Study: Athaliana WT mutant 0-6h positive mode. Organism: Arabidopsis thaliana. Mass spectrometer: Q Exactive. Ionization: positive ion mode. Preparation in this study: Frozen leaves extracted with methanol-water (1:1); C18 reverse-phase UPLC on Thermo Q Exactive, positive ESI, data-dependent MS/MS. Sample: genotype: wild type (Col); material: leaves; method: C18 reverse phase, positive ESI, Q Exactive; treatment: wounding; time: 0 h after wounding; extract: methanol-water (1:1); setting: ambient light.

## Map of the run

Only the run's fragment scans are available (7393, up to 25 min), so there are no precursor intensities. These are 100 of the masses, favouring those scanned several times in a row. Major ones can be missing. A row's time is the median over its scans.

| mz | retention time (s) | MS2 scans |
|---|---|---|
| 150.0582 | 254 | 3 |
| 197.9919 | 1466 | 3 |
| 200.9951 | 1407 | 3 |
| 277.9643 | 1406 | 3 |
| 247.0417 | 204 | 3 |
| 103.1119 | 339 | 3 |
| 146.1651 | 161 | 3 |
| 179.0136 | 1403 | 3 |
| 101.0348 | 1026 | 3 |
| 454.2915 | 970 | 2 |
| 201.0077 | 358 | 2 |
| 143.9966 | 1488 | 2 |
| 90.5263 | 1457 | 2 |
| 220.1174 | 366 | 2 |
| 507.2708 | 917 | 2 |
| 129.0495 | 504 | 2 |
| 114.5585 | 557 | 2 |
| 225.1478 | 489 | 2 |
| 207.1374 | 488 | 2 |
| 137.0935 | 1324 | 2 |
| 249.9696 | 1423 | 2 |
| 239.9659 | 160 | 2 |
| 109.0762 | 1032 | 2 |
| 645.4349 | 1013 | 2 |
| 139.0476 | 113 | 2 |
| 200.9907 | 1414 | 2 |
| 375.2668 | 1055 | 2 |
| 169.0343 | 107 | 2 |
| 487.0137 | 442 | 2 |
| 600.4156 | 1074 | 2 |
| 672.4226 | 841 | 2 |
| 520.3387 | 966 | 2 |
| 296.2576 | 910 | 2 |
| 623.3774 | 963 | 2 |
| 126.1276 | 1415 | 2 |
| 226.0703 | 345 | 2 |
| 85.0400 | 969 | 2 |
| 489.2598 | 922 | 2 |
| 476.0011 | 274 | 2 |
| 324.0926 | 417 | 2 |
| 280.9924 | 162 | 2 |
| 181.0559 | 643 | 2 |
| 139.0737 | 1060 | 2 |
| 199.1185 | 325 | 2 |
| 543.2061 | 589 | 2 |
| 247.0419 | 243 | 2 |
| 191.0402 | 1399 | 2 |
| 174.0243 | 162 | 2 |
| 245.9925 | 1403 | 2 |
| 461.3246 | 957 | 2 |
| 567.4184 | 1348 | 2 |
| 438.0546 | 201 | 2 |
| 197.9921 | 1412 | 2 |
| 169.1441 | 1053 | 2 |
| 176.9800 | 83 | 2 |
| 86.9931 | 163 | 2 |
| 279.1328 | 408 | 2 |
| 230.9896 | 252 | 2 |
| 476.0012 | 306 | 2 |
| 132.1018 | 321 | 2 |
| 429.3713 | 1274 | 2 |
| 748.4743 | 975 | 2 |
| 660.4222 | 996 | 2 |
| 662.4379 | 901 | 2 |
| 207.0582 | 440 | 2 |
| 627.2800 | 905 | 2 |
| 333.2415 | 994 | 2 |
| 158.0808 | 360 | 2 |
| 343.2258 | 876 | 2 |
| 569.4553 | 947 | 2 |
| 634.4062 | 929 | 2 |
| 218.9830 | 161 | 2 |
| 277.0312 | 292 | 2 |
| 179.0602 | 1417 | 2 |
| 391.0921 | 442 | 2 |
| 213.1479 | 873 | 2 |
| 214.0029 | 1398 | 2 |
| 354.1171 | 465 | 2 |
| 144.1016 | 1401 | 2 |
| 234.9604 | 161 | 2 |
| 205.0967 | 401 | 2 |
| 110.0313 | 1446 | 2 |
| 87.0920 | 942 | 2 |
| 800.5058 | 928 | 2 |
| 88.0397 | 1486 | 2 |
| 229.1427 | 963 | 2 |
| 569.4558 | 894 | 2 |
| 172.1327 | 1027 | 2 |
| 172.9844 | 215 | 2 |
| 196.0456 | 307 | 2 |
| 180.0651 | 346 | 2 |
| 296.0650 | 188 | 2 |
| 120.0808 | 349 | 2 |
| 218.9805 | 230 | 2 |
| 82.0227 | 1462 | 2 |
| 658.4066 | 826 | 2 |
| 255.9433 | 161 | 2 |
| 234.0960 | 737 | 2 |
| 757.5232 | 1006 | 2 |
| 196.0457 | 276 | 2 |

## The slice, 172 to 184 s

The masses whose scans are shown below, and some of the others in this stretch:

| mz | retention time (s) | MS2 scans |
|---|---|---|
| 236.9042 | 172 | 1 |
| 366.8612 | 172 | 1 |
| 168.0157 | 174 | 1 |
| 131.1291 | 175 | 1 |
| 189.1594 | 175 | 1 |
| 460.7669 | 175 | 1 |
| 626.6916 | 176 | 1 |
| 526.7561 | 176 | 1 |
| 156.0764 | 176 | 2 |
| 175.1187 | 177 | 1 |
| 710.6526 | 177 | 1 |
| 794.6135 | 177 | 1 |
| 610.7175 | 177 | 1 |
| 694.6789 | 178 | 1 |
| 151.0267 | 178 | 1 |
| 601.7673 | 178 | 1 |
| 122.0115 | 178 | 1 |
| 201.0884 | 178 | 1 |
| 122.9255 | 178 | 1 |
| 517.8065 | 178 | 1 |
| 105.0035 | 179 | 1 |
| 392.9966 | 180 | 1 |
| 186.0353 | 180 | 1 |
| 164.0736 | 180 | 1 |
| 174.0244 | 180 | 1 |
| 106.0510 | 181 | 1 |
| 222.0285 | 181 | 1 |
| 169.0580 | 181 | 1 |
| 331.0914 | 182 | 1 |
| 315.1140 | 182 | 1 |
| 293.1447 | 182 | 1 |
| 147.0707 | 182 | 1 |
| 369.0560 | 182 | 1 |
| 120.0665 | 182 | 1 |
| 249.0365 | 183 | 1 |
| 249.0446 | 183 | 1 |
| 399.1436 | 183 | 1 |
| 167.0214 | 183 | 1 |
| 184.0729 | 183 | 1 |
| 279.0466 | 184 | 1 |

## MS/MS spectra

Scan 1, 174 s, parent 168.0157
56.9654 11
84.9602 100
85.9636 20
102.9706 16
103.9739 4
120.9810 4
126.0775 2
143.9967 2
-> Reads as inorganic or metal-containing ion. Confidence 0.80.

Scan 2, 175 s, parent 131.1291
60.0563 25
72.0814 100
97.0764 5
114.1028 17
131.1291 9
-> Likely Agmatine, N=C(N)NCCCCN or a close isomer (C5H14N4, [M+H]+). Confidence 0.87. Likely class: Organonitrogen compounds.
Peak formulas, by exact mass:
131.1291 = precursor
114.1028 = C5H12N3+
72.0814 = C4H10N+
Structure candidates for C5H14N4 [M+H]+, most likely first:
47% Agmatine, N=C(N)NCCCCN
53% none of these

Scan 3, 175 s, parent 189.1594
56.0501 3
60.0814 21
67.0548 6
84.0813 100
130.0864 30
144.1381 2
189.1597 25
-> The ion is C9H21N2O2+. Confidence 1.00. Likely class: Carboxylic acids and derivatives.
Peak formulas, by exact mass:
189.1597 = precursor
130.0864 = C6H12NO2+
84.0813 = C5H10N+
67.0548 = C5H7+
60.0814 = C3H10N+

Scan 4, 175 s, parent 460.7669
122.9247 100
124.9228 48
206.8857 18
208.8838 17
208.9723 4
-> Reads as inorganic or metal-containing ion. Confidence 0.80.

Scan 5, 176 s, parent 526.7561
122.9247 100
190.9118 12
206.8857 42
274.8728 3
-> Reads as inorganic or metal-containing ion. Confidence 0.80.

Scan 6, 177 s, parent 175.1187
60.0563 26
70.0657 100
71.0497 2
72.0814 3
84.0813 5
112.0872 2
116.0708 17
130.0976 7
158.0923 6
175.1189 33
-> C6H14N4O2, seen as [M+H]+. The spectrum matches Arginine, N=C(N)NCCCC(N)C(=O)O (MSI level 2). Regioisomers cannot be ruled out by MS2. (Carboxylic acids and derivatives).
Peak formulas, by exact mass:
175.1189 = precursor
158.0923 = C6H12N3O2+
130.0976 = C5H12N3O+
116.0708 = C5H10NO2+ (piece *CCCC(N)C(=O)O)
112.0872 = C5H10N3+
72.0814 = C4H10N+
71.0497 = C4H7O+
70.0657 = C4H8N+

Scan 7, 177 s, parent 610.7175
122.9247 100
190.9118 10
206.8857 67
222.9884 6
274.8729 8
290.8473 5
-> Reads as inorganic or metal-containing ion. Confidence 0.80.

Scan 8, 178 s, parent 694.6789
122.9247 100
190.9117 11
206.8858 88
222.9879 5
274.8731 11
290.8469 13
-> Reads as inorganic or metal-containing ion. Confidence 0.80.

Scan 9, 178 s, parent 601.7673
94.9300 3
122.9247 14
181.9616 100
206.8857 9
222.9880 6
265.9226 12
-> Reads as inorganic or metal-containing ion. Confidence 0.80.

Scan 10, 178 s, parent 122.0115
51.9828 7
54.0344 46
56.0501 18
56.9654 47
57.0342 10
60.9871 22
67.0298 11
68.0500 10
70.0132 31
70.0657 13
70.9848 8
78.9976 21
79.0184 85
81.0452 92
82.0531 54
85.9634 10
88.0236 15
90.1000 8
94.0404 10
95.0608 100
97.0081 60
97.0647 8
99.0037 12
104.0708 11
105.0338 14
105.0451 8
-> Mass differences fit H2S to 88.0236. Small ions: 57.0342 C3H5O+.

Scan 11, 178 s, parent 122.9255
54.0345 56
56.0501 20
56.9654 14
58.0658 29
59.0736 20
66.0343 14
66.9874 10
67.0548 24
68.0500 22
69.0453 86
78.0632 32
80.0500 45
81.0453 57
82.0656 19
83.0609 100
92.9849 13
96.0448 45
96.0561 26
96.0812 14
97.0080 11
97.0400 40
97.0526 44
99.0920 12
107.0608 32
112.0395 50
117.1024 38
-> No confident match or formula.

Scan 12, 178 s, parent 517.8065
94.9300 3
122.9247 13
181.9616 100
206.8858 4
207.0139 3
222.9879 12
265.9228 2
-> Reads as inorganic or metal-containing ion. Confidence 0.80.

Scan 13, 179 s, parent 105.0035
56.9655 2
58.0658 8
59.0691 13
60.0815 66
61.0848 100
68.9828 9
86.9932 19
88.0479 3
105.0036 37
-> Mass differences fit H2O to 86.9932.

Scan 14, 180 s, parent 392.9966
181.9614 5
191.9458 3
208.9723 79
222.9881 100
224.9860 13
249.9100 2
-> Reads as inorganic or metal-containing ion. Confidence 0.80.

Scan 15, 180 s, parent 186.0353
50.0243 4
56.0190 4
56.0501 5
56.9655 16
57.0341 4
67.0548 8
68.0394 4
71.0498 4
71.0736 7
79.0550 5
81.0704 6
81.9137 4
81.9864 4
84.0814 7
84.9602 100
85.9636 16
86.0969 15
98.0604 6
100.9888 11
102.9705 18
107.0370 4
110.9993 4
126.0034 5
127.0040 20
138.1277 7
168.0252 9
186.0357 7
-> Small ions: 98.0604 C5H8NO+, 67.0548 C5H7+, 56.0501 C3H6N+.

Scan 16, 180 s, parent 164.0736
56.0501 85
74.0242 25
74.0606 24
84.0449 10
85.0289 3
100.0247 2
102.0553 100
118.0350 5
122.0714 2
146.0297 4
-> Putatively S-methylmethionine (C6H14NO2S, [M]+): C(=O)(O)C(N)CC[S+](C)C Stereochemistry is not determined. Class: Organic acids and derivatives / Carboxylic acids and derivatives.
Peak formulas, by exact mass:
102.0553 = C4H8NO2+ (piece *CCC(N)C(=O)O)
85.0289 = C4H5O2+
84.0449 = C4H6NO+
74.0606 = C3H8NO+
74.0242 = C2H4NO2+
56.0501 = C3H6N+

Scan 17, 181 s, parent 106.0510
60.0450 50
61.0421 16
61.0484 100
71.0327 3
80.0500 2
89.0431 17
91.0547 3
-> Mass differences fit CH2O2 to 60.0450. Small ions: 60.0450 C2H6NO+.

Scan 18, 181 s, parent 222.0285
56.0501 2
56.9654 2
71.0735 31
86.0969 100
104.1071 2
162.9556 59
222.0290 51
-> [M+K]+ of C5H14NO4P; a weak lead is Phosphocholine, C[N+](C)(C)CCOP(=O)([O-])O or something close to it. Confidence 0.58.
Peak formulas, by exact mass:
222.0290 = precursor
162.9556 = C2H5KO4P+
86.0969 = C5H12N+
Structure candidates for C5H14NO4P [M+K]+, most likely first:
46% Phosphocholine, C[N+](C)(C)CCOP(=O)([O-])O
54% none of these

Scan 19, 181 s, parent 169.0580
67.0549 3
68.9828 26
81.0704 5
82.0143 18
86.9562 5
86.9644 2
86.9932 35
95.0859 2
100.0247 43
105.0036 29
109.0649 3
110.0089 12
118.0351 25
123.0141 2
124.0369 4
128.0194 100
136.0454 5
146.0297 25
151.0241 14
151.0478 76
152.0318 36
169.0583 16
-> [M+Na]+ of C5H10N2O3; a weak lead is Glutamine, NC(=O)CCC(N)C(=O)O or something close to it. Confidence 0.60.
Peak formulas, by exact mass:
169.0583 = precursor
152.0318 = C5H7NNaO3+
151.0478 = C5H8N2NaO2+
Structure candidates for C5H10N2O3 [M+Na]+, most likely first:
23% Glutamine, NC(=O)CCC(N)C(=O)O
4% Isoglutamine, NC(=O)C(N)CCC(=O)O
73% none of these

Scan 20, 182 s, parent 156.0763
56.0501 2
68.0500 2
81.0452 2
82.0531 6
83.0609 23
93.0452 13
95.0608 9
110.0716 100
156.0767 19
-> histidine, C6H9N3O2, [M+H]+, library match (level 2). SMILES O=C(O)C(N)Cc1cnc[nH]1 Stereochemistry is not determined. (Organic acids and derivatives > Carboxylic acids and derivatives).
Peak formulas, by exact mass:
156.0767 = precursor
110.0716 = C5H8N3+ histidine immonium
95.0608 = C5H7N2+
93.0452 = C5H5N2+
83.0609 = C4H7N2+ (piece *Cc1cnc[nH]1)
81.0452 = C4H5N2+ (piece *Cc1cnc[nH]1)
68.0500 = C4H6N+
56.0501 = C3H6N+

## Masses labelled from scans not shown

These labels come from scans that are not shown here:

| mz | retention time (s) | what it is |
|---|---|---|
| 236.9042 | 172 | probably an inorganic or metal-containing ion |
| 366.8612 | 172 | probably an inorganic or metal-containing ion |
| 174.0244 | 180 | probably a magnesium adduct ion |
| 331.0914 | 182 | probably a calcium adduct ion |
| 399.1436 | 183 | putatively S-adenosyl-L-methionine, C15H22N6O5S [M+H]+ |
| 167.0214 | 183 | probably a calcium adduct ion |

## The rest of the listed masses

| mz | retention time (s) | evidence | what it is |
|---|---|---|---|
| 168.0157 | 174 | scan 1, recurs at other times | probably an inorganic or metal-containing ion (perhaps background, or a peak's tail) |
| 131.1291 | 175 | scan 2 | likely Agmatine or an isomer, C5H14N4 [M+H]+ |
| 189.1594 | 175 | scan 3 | C9H21N2O2+ |
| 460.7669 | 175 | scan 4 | probably an inorganic or metal-containing ion |
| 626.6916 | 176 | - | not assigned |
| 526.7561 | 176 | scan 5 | probably an inorganic or metal-containing ion |
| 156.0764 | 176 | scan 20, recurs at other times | putatively histidine, C6H9N3O2 [M+H]+ (perhaps background, or a peak's tail) |
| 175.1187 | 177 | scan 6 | putatively Arginine, C6H14N4O2 [M+H]+ |
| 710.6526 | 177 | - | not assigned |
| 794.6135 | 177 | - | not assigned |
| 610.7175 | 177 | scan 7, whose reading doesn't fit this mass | not assigned |
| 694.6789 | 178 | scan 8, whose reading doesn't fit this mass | not assigned |
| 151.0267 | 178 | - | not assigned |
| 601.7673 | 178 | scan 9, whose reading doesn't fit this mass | not assigned |
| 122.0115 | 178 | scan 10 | not assigned |
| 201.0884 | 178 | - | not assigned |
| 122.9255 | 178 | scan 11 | not assigned |
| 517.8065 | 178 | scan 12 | probably an inorganic or metal-containing ion |
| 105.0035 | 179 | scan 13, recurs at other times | not assigned (perhaps background, or a peak's tail) |
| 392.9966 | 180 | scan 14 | probably an inorganic or metal-containing ion |
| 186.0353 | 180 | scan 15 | not assigned |
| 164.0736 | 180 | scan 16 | putatively S-methylmethionine, C6H14NO2S [M]+ |
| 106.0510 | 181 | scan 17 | not assigned |
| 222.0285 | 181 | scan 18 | tentatively Phosphocholine or an isomer, C5H14NO4P [M+K]+ |
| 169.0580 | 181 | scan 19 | tentatively Glutamine or an isomer, C5H10N2O3 [M+Na]+ |
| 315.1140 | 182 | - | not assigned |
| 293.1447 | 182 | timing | probably [2M+H]+ of the molecule that gives 169.0580 (tentatively Glutamine or an isomer) |
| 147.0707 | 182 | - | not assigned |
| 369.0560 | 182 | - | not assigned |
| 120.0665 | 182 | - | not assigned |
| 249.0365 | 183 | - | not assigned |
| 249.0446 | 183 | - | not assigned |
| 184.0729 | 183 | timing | probably [M+H]+ of the molecule that gives 222.0285 (tentatively Phosphocholine or an isomer) |
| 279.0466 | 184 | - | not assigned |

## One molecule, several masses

- At 181 s, 2 masses probably come from one molecule, tentatively Phosphocholine or an isomer (C5H14NO4P): 222.0285 [M+K]+ and 184.0729 [M+H]+.
- At 181 s, 2 masses probably come from one molecule, tentatively Glutamine or an isomer (C5H10N2O3): 169.0580 [M+Na]+ and 293.1447 [2M+H]+.